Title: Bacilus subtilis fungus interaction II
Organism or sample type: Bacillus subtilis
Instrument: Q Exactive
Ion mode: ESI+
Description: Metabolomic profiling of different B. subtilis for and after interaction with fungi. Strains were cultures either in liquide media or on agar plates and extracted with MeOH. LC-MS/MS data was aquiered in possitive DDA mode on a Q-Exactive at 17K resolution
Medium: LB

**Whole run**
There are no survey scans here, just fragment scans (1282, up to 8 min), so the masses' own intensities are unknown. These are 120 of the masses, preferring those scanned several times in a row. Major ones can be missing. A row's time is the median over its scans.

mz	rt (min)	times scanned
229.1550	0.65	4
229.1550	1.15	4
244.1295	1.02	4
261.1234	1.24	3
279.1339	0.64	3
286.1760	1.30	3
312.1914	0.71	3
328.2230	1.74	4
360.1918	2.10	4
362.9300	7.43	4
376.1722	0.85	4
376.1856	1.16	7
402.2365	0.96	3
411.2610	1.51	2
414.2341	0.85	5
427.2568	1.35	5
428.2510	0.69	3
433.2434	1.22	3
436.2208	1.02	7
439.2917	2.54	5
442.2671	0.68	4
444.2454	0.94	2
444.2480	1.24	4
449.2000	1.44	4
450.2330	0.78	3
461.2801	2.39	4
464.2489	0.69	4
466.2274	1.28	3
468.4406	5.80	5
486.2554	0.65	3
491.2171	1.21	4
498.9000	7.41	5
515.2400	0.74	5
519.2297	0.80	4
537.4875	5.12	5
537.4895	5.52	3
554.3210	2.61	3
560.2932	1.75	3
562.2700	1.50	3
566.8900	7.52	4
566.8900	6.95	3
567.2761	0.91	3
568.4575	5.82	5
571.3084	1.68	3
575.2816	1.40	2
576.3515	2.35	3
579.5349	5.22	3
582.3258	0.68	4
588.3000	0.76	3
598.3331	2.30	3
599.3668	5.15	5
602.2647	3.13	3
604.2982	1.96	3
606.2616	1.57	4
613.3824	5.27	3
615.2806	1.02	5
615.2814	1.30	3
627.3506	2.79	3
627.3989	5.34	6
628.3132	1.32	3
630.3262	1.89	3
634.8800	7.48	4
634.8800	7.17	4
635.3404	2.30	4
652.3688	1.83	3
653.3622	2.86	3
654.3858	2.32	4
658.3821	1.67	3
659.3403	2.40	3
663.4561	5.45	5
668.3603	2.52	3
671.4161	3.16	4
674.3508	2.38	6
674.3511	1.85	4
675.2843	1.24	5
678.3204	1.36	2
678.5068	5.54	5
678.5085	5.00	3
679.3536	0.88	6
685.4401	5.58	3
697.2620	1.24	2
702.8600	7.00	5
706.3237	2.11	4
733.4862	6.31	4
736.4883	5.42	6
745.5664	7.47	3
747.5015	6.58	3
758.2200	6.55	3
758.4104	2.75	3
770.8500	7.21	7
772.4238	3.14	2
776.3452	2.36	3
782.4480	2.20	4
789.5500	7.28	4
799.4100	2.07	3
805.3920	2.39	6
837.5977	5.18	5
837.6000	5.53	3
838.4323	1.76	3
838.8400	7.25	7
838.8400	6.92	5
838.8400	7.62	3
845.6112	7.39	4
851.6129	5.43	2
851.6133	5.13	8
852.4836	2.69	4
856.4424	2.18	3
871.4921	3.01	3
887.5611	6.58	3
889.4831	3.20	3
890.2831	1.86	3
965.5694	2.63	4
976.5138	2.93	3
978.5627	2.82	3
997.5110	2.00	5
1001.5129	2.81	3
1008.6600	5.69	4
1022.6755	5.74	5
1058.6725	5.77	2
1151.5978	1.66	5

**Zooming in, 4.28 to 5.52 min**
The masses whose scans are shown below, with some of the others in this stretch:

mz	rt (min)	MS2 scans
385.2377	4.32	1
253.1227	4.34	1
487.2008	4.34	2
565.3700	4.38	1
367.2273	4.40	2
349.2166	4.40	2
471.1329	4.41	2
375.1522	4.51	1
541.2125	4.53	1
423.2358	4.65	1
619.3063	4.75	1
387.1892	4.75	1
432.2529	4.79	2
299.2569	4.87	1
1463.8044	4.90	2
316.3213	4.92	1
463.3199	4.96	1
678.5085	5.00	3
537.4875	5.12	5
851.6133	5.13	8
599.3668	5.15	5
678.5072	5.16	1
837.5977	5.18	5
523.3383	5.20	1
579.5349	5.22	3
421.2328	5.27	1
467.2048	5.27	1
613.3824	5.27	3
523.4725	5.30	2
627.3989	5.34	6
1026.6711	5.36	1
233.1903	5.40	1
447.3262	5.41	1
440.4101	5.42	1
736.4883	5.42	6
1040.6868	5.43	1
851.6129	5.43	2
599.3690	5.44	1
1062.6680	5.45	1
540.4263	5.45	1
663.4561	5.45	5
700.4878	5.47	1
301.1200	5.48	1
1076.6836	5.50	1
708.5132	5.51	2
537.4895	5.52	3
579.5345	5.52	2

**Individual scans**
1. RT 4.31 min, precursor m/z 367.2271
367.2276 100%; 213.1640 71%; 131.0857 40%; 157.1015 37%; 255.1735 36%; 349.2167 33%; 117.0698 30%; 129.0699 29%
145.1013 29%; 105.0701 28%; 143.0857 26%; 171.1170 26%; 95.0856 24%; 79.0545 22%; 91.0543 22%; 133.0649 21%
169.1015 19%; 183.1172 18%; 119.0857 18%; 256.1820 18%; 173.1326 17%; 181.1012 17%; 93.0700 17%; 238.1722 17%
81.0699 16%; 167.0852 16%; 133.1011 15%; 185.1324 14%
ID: Ion formula C24H31O3+; adduct and structure open. (p = 1.00).
Assigned peaks: 79.0545: C6H7+; 81.0699: C6H9+; 91.0543: C7H7+; 93.0700: C7H9+; 95.0856: C7H11+; 105.0701: C8H9+; 117.0698: C9H9+; 119.0857: C9H11+; 129.0699: C10H9+; 131.0857: C10H11+; 133.0649: C9H9O+; 133.1011: C10H13+; 143.0857: C11H11+; 145.1013: C11H13+; 157.1015: C12H13+; 167.0852: C13H11+; 169.1015: C13H13+; 171.1170: C13H15+; 173.1326: C13H17+; 181.1012: C14H13+; 183.1172: C14H15+; 185.1324: C14H17+; 213.1640: C16H21+; 238.1722: C18H22+•; 256.1820: C18H24O+•; 349.2167: C24H29O2+ loss of H2O; 367.2276: C24H31O3+ precursor

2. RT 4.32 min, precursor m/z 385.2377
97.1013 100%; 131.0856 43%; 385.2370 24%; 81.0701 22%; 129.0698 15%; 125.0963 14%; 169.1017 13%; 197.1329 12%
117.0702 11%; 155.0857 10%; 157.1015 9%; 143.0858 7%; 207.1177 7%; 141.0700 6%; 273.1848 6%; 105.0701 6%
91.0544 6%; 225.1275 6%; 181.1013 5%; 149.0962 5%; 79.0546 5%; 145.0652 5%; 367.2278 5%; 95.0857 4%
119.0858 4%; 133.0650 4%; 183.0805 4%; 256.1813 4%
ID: Ion formula C24H33O4+; adduct and structure open. (p = 1.00).
Assigned peaks: 79.0546: C6H7+; 81.0701: C6H9+; 91.0544: C7H7+; 97.1013: C7H13+; 105.0701: C8H9+; 117.0702: C9H9+; 125.0963: C8H13O+; 129.0698: C10H9+; 131.0856: C10H11+; 141.0700: C11H9+; 143.0858: C11H11+; 145.0652: C10H9O+; 149.0962: C10H13O+; 155.0857: C12H11+; 157.1015: C12H13+; 169.1017: C13H13+; 181.1013: C14H13+; 197.1329: C15H17+; 207.1177: C16H15+; 225.1275: C16H17O+; 273.1848: C18H25O2+; 367.2278: C24H31O3+ loss of H2O; 385.2370: C24H33O4+ precursor

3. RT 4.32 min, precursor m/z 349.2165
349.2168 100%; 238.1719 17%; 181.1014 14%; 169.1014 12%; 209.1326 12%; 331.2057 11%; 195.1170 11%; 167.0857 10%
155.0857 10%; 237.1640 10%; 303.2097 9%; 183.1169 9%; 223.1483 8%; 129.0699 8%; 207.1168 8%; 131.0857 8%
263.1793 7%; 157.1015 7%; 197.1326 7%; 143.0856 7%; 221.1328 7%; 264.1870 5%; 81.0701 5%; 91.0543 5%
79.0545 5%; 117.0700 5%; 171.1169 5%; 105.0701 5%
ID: Ion formula C24H29O2+; adduct and structure open. (p = 0.99).
Assigned peaks: 79.0545: C6H7+; 81.0701: C6H9+; 91.0543: C7H7+; 105.0701: C8H9+; 117.0700: C9H9+; 129.0699: C10H9+; 131.0857: C10H11+; 143.0856: C11H11+; 155.0857: C12H11+; 157.1015: C12H13+; 167.0857: C13H11+; 169.1014: C13H13+; 171.1169: C13H15+; 181.1014: C14H13+; 183.1169: C14H15+; 195.1170: C15H15+; 197.1326: C15H17+; 207.1168: C16H15+; 209.1326: C16H17+; 221.1328: C17H17+; 223.1483: C17H19+; 237.1640: C18H21+; 238.1719: C18H22+•; 263.1793: C20H23+ loss of C4H6O2; 264.1870: C20H24+•; 303.2097: C23H27+ loss of CH2O2; 331.2057: C24H27O+ loss of H2O; 349.2168: C24H29O2+ precursor

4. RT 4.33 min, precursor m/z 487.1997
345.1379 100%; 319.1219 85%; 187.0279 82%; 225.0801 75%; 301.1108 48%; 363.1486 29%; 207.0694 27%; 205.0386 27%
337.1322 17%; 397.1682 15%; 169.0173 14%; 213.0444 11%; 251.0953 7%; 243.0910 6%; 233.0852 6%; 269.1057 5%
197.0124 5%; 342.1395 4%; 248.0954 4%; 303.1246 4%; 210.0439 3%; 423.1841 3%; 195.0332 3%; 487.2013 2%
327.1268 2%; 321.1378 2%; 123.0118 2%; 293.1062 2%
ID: Ranked ion formulas (unconfirmed): C26H32ClN2O5+, score 0.15. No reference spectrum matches.

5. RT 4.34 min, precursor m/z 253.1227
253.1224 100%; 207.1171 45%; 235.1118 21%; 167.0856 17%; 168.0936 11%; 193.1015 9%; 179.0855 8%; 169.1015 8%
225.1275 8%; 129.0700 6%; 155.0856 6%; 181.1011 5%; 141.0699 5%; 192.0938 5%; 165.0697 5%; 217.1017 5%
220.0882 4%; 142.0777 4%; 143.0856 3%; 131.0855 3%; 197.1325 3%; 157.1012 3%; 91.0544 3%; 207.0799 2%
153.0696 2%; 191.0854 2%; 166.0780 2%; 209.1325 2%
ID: Ion formula C17H17O2+; adduct and structure open. (p = 0.99).
Assigned peaks: 91.0544: C7H7+; 129.0700: C10H9+; 131.0855: C10H11+; 141.0699: C11H9+; 143.0856: C11H11+; 153.0696: C12H9+; 155.0856: C12H11+ loss of C5H6O2; 157.1012: C12H13+ loss of C5H4O2; 165.0697: C13H9+ loss of C4H8O2; 167.0856: C13H11+ loss of C4H6O2; 168.0936: C13H12+•; 169.1015: C13H13+ loss of C4H4O2; 179.0855: C14H11+ loss of C3H6O2; 181.1011: C14H13+ loss of C3H4O2; 191.0854: C15H11+ loss of C2H6O2; 192.0938: C15H12+•; 193.1015: C15H13+ loss of C2H4O2; 197.1325: C15H17+ loss of C2O2; 207.0799: C15H11O+ loss of C2H6O; 207.1171: C16H15+ loss of CH2O2; 209.1325: C16H17+ loss of CO2; 217.1017: C17H13+ loss of 2 H2O; 225.1275: C16H17O+ loss of CO; 235.1118: C17H15O+ loss of H2O; 253.1224: C17H17O2+ precursor

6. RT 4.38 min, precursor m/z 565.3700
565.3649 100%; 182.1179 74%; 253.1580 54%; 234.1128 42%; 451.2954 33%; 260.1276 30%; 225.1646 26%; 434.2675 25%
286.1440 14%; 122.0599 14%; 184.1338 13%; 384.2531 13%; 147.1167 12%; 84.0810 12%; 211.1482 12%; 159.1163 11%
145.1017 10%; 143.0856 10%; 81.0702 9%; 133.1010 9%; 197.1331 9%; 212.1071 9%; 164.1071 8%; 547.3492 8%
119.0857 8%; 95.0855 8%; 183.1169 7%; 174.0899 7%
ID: By mass alone: 164.1071 C10H14NO+, 159.1163 C12H15+, 147.1167 C11H15+, 145.1017 C11H13+, 143.0856 C11H11+, 133.1010 C10H13+, 119.0857 C9H11+, 95.0855 C7H11+, 84.0810 C5H10N+, 81.0702 C6H9+. Possible markers: 84.0810 (lysine or pipecolate immonium). Ranked ion formulas (unconfirmed): C27H53N2O10+, score 0.25. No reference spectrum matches.

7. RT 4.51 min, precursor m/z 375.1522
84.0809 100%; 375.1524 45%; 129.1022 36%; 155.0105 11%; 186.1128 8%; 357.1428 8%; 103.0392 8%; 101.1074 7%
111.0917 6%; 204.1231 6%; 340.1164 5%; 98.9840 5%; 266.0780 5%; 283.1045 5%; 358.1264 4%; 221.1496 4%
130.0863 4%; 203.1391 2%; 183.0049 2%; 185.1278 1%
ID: By mass alone: 129.1022 C6H13N2O+, 111.0917 C6H11N2+, 103.0392 C4H7O3+, 101.1074 C5H13N2+, 84.0809 C5H10N+. Possible markers: 84.0809 (lysine or pipecolate immonium). Ranked ion formulas (unconfirmed): C17H24N2NaO6+, score 0.39. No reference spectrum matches.

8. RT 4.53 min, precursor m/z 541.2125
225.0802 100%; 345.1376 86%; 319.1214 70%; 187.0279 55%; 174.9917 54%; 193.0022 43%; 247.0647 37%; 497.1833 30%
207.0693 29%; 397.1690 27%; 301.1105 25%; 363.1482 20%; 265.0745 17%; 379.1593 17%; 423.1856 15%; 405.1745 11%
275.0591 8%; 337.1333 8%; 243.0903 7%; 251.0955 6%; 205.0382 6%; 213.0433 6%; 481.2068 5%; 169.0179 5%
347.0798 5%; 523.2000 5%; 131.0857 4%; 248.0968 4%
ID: Precursor loses C6H10O5 to 379.1593. Ranked ion formulas (unconfirmed): C27H33N4O6S+, score 0.12; C26H37O10S+, score 0.10. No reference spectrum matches.

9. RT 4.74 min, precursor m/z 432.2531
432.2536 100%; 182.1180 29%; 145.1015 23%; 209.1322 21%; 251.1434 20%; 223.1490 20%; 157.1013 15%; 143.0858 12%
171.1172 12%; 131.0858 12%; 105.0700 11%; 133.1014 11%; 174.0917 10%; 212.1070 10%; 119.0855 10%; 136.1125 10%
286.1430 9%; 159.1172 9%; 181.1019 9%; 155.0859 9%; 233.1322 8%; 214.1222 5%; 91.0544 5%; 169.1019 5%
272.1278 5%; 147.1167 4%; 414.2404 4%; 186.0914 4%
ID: Ion formula C28H34NO3+; adduct and structure open. (p = 0.94).
Assigned peaks: 91.0544: C7H7+; 105.0700: C8H9+; 119.0855: C9H11+; 131.0858: C10H11+; 133.1014: C10H13+; 136.1125: C9H14N+; 143.0858: C11H11+; 145.1015: C11H13+; 147.1167: C11H15+; 155.0859: C12H11+; 157.1013: C12H13+; 159.1172: C12H15+; 169.1019: C13H13+; 171.1172: C13H15+; 174.0917: C11H12NO+; 181.1019: C14H13+; 182.1180: C10H16NO2+; 186.0914: C12H12NO+; 209.1322: C16H17+; 212.1070: C14H14NO+; 214.1222: C14H16NO+; 223.1490: C17H19+; 233.1322: C18H17+; 251.1434: C18H19O+; 272.1278: C16H18NO3+; 286.1430: C17H20NO3+; 432.2536: C28H34NO3+ precursor

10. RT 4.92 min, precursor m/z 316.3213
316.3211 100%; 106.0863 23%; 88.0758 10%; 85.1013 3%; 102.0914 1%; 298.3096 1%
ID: Ion formula C19H42NO2+; adduct and structure open. (p = 1.00).
Assigned peaks: 85.1013: C6H13+; 316.3211: C19H42NO2+ precursor

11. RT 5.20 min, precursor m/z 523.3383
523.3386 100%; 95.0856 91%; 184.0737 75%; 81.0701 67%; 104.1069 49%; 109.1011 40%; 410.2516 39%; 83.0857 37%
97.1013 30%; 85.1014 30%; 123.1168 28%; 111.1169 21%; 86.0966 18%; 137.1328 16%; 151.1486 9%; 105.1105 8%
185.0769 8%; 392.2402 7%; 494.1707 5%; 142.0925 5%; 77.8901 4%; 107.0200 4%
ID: Ranked ion formulas (unconfirmed): C28H47N2O7+, score 0.62. Under C28H47N2O7+: assigned ions: 151.1486 C11H19+, 137.1328 C10H17+, 123.1168 C9H15+, 111.1169 C8H15+, 109.1011 C8H13+, 104.1069 C5H14NO+, 97.1013 C7H13+, 95.0856 C7H11+, 86.0966 C5H12N+, 85.1014 C6H13+, 83.0857 C6H11+, 81.0701 C6H9+. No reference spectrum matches.

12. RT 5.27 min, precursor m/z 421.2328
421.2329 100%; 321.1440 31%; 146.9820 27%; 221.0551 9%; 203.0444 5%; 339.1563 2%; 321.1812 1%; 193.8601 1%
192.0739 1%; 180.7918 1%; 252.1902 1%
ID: Likely formula C18H39O7P ([M+Na]+, ion C18H39NaO7P+). (p = 1.00). Class: Organic phosphoric acids and derivatives.
Assigned peaks: 146.9820: C2H5NaO4P+; 203.0444: C6H13NaO4P+; 221.0551: C6H15NaO5P+; 321.1440: C12H27NaO6P+; 321.1812: C13H31NaO5P+; 421.2329: C18H39NaO7P+ precursor
Possible structures for C18H39O7P [M+Na]+ (probability): Tri(butoxyethyl)phosphate, CCCCOCCOP(=O)(OCCOCCCC)OCCOCCCC: 17%; not listed: 83%

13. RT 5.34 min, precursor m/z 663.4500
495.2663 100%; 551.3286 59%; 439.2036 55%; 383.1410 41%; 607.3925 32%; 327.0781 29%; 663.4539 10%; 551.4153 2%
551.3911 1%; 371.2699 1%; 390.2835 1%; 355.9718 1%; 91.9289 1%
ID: [M+H]+ of C42H63O4P, probably Tris(2,4-di-tert-butylphenyl)phosphate, CC(C)(C)c1ccc(OP(=O)(Oc2ccc(C(C)(C)C)cc2C(C)(C)C)Oc2ccc(C(C)(C)C)cc2C(C)(C)C)c(C(C)(C)C)c1. (p = 0.75). Class: Organic phosphoric acids and derivatives.
Assigned peaks: 327.0781: C18H16O4P+; 383.1410: C22H24O4P+; 439.2036: C26H32O4P+; 495.2663: C30H40O4P+; 551.3286: C34H48O4P+; 607.3925: C38H56O4P+ loss of C4H8; 663.4539: C42H64O4P+ precursor
Possible structures for C42H63O4P [M+H]+ (probability): Tris(2,4-di-tert-butylphenyl)phosphate, CC(C)(C)c1ccc(OP(=O)(Oc2ccc(C(C)(C)C)cc2C(C)(C)C)Oc2ccc(C(C)(C)C)cc2C(C)(C)C)c(C(C)(C)C)c1: 75%; not listed: 25%

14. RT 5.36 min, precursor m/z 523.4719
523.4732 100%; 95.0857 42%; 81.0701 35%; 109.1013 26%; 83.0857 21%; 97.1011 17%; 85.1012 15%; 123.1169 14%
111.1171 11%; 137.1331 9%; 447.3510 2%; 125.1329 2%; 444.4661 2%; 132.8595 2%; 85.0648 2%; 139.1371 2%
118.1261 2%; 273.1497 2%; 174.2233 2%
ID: Best ion formula, uncertain: C33H63O4+. (p = 0.66).
Assigned peaks: 81.0701: C6H9+; 83.0857: C6H11+; 85.0648: C5H9O+; 85.1012: C6H13+; 95.0857: C7H11+; 97.1011: C7H13+; 109.1013: C8H13+; 111.1171: C8H15+; 123.1169: C9H15+; 125.1329: C9H17+; 137.1331: C10H17+; 523.4732: C33H63O4+ precursor

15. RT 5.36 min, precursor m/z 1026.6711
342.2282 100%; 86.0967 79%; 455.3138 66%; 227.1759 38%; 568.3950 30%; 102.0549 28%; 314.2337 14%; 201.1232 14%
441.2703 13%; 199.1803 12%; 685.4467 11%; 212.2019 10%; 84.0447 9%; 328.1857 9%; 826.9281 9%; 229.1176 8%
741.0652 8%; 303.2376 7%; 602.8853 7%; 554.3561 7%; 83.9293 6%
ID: Ion formula C51H92N7O14+; adduct and structure open. (p = 0.98). Class: Carboxylic acids and derivatives.
Assigned peaks: 84.0447: C4H6NO+; 86.0967: C5H12N+; 102.0549: C4H8NO2+; 199.1803: C11H23N2O+; 201.1232: C9H17N2O3+; 212.2019: C13H26NO+; 227.1759: C12H23N2O2+; 685.4467: C32H65N2O13+

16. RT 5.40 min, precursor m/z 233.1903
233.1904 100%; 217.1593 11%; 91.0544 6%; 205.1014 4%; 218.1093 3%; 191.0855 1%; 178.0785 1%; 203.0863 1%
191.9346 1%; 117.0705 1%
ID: Ion formula C16H25O+; adduct and structure open. (p = 0.92).
Assigned peaks: 91.0544: C7H7+; 117.0705: C9H9+; 217.1593: C15H21O+ loss of CH4; 233.1904: C16H25O+ precursor

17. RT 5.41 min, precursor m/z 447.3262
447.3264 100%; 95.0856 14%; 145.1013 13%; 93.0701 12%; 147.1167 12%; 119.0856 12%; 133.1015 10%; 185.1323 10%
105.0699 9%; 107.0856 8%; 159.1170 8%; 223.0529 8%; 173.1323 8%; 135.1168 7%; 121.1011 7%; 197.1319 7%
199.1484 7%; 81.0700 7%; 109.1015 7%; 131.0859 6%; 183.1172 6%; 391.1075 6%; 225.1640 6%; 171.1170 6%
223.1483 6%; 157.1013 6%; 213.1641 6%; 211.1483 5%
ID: Level 4: C31H43O2+.
Assigned peaks: 81.0700: C6H9+; 93.0701: C7H9+; 95.0856: C7H11+; 105.0699: C8H9+; 107.0856: C8H11+; 109.1015: C8H13+; 119.0856: C9H11+; 121.1011: C9H13+; 131.0859: C10H11+; 133.1015: C10H13+; 135.1168: C10H15+; 145.1013: C11H13+; 147.1167: C11H15+; 157.1013: C12H13+; 159.1170: C12H15+; 171.1170: C13H15+; 173.1323: C13H17+; 183.1172: C14H15+; 185.1323: C14H17+; 197.1319: C15H17+; 199.1484: C15H19+; 211.1483: C16H19+; 213.1641: C16H21+; 223.1483: C17H19+; 225.1640: C17H21+; 447.3264: C31H43O2+ precursor

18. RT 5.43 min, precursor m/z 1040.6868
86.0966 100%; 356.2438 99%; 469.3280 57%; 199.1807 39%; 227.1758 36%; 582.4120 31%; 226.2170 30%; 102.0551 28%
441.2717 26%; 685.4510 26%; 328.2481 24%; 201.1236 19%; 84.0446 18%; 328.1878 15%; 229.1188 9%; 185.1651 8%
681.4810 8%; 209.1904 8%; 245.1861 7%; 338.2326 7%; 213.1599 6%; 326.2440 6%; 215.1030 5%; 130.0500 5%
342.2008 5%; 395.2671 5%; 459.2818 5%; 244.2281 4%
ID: Likely formula C52H93N7O14 ([M+H]+, ion C52H94N7O14+). (p = 0.90). Class: Carboxylic acids and derivatives.
Assigned peaks: 84.0446: C4H6NO+; 86.0966: C5H12N+; 102.0551: C4H8NO2+; 130.0500: C5H8NO3+; 185.1651: C10H21N2O+; 199.1807: C11H23N2O+; 201.1236: C9H17N2O3+; 209.1904: C14H25O+; 213.1599: C11H21N2O2+; 215.1030: C9H15N2O4+; 226.2170: C14H28NO+; 227.1758: C12H23N2O2+; 229.1188: C10H17N2O4+; 244.2281: C14H30NO2+; 245.1861: C12H25N2O3+; 326.2440: C17H32N3O3+; 328.2481: C18H34NO4+; 338.2326: C19H32NO4+
Possible structures for C52H93N7O14 [M+H]+ (probability): CC(C)CCCCCCCCC(O)CC(=O)NC(CCC(=O)O)C(=O)NC(CC(C)C)C(=O)NC(CC(C)C)C(=O)NC(C(=O)NC(CC(=O)O)C(=O)NC(CC(C)C)C(=O)NC(CC(C)C)C(=O)O)C(C)C: 14%; Gageostatin A, CCC(C)CCCCCCCC(O)CC(=O)NC(CCC(=O)O)C(=O)NC(CC(C)C)C(=O)NC(CC(C)C)C(=O)NC(C(=O)NC(CC(=O)O)C(=O)NC(CC(C)C)C(=O)NC(CC(C)C)C(=O)O)C(C)C: 8%; CCCCCCCCCCCC(O)CC(=O)NC(CCC(=O)O)C(=O)NC(CC(C)C)C(=O)NC(CC(C)C)C(=O)NC(C(=O)NC(CC(=O)O)C(=O)NC(CC(C)C)C(=O)NC(CC(C)C)C(=O)O)C(C)C: 7%; not listed: 71%

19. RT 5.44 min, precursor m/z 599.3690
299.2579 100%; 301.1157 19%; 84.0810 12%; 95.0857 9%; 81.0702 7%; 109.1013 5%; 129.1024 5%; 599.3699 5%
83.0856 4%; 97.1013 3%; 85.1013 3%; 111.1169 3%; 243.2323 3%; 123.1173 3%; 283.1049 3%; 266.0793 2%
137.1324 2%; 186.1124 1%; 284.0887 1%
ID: By mass alone: 129.1024 C6H13N2O+, 109.1013 C8H13+, 95.0857 C7H11+, 84.0810 C5H10N+, 81.0702 C6H9+. Ranked ion formulas (unconfirmed): C34H51N2O7+, score 0.35. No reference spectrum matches.

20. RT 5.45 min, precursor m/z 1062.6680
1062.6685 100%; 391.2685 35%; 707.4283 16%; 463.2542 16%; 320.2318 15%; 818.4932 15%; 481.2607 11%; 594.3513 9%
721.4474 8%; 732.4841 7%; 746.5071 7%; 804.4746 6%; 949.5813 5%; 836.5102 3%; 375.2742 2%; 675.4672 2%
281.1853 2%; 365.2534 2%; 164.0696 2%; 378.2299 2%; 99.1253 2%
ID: Comes out with scan 18, and the two masses fit one molecule, C52H93N7O14, as [M+H]+ there and [M+Na]+ here. [M+Na]+ of C52H93N7O14; a weak lead is CC(C)CCCCCCCCC(O)CC(=O)NC(CCC(=O)O)C(=O)NC(CC(C)C)C(=O)NC(CC(C)C)C(=O)NC(C(=O)NC(CC(=O)O)C(=O)NC(CC(C)C)C(=O)NC(CC(C)C)C(=O)O)C(C)C or something close to it. (p = 0.51). Class: Carboxylic acids and derivatives.
Assigned peaks: 320.2318: C16H31N3NaO2+; 378.2299: C22H28N5O+; 949.5813: C46H82N6NaO13+; 1062.6685: C52H93N7NaO14+ precursor

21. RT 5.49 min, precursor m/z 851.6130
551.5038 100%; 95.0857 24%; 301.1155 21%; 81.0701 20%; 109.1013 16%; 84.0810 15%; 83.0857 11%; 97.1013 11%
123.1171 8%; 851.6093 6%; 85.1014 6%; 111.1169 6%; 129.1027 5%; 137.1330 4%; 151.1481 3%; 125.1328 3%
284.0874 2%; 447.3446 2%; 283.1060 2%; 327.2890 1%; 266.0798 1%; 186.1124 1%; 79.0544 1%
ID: Likely formula C44H87N2O11P ([M+H]+, ion C44H88N2O11P+). (p = 0.91). Class: Glycerophospholipids.
Assigned peaks: 81.0701: C6H9+; 83.0857: C6H11+; 84.0810: C5H10N+; 85.1014: C6H13+; 95.0857: C7H11+; 97.1013: C7H13+; 109.1013: C8H13+; 111.1169: C8H15+; 123.1171: C9H15+; 129.1027: C6H13N2O+; 137.1330: C10H17+; 551.5038: C35H67O4+; 851.6093: C44H88N2O11P+ precursor
Possible structures for C44H87N2O11P [M+H]+ (probability): CCC(C)CCCCCCCCCCCCC(=O)OCC(COP(=O)(O)OCC(O)COC(=O)C(N)CCCCN)OC(=O)CCCCCCCCCCC(C)CC: 29%; CCCCCCCCCCCCCCCC(=O)OCC(COP(=O)(O)OCC(O)COC(=O)C(N)CCCCN)OC(=O)CCCCCCCCCCCCCCC: 17%; CCCCCCCCCCCCCCCCC(=O)OCC(COP(=O)(O)OCC(O)COC(=O)C(N)CCCCN)OC(=O)CCCCCCCCCCCCCC: 13%; not listed: 41%

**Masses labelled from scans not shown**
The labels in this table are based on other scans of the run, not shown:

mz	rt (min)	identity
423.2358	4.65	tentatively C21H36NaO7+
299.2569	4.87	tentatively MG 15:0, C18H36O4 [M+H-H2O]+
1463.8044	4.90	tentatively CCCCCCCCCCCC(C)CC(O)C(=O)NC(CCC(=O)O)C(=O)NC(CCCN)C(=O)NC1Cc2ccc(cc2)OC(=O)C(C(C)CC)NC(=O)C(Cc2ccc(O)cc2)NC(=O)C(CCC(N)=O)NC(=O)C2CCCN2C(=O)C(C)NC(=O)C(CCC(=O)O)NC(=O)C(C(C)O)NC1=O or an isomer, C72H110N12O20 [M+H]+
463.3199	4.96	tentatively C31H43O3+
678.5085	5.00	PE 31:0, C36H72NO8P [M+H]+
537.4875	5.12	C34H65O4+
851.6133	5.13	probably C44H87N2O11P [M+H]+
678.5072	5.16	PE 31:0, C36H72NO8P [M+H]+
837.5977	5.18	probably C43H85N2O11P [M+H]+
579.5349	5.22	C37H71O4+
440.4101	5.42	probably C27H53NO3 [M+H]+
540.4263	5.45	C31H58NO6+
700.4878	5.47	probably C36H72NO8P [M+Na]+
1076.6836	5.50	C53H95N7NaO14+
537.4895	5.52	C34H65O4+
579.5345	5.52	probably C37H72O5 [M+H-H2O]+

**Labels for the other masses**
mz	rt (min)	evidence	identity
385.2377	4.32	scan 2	C24H33O4+
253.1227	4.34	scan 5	C17H17O2+
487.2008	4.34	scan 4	unlabelled
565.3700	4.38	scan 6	unlabelled
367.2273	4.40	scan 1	C24H31O3+
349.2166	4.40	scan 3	C24H29O2+
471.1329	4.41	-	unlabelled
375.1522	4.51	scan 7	unlabelled
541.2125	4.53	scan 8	unlabelled
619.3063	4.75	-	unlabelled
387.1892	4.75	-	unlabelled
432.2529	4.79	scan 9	C28H34NO3+
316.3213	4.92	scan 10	C19H42NO2+
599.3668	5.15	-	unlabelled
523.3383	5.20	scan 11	unlabelled
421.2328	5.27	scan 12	probably C18H39O7P [M+Na]+
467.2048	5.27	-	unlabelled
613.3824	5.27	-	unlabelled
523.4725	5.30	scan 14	tentatively C33H63O4+
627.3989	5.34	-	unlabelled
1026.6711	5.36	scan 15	C51H92N7O14+
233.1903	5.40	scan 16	C16H25O+
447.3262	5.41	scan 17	C31H43O2+
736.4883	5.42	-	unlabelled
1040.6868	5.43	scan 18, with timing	probably [M+H]+ of the molecule that gives 1062.6680 (C52H93N7O14)
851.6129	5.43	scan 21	probably C44H87N2O11P [M+H]+
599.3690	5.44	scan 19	unlabelled
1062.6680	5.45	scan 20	tentatively CC(C)CCCCCCCCC(O)CC(=O)NC(CCC(=O)O)C(=O)NC(CC(C)C)C(=O)NC(CC(C)C)C(=O)NC(C(=O)NC(CC(=O)O)C(=O)NC(CC(C)C)C(=O)NC(CC(C)C)C(=O)O)C(C)C or an isomer, C52H93N7O14 [M+Na]+
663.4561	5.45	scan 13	likely Tris(2,4-di-tert-butylphenyl)phosphate, C42H63O4P [M+H]+, usually a lab contaminant
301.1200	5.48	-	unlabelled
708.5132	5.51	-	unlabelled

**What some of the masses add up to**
- At 5.45 min, 2 masses probably come from one molecule, tentatively CC(C)CCCCCCCCC(O)CC(=O)NC(CCC(=O)O)C(=O)NC(CC(C)C)C(=O)NC(CC(C)C)C(=O)NC(C(=O)NC(CC(=O)O)C(=O)NC(CC(C)C)C(=O)NC(CC(C)C)C(=O)O)C(C)C or an isomer (C52H93N7O14): 1062.6680 [M+Na]+ and 1040.6868 [M+H]+.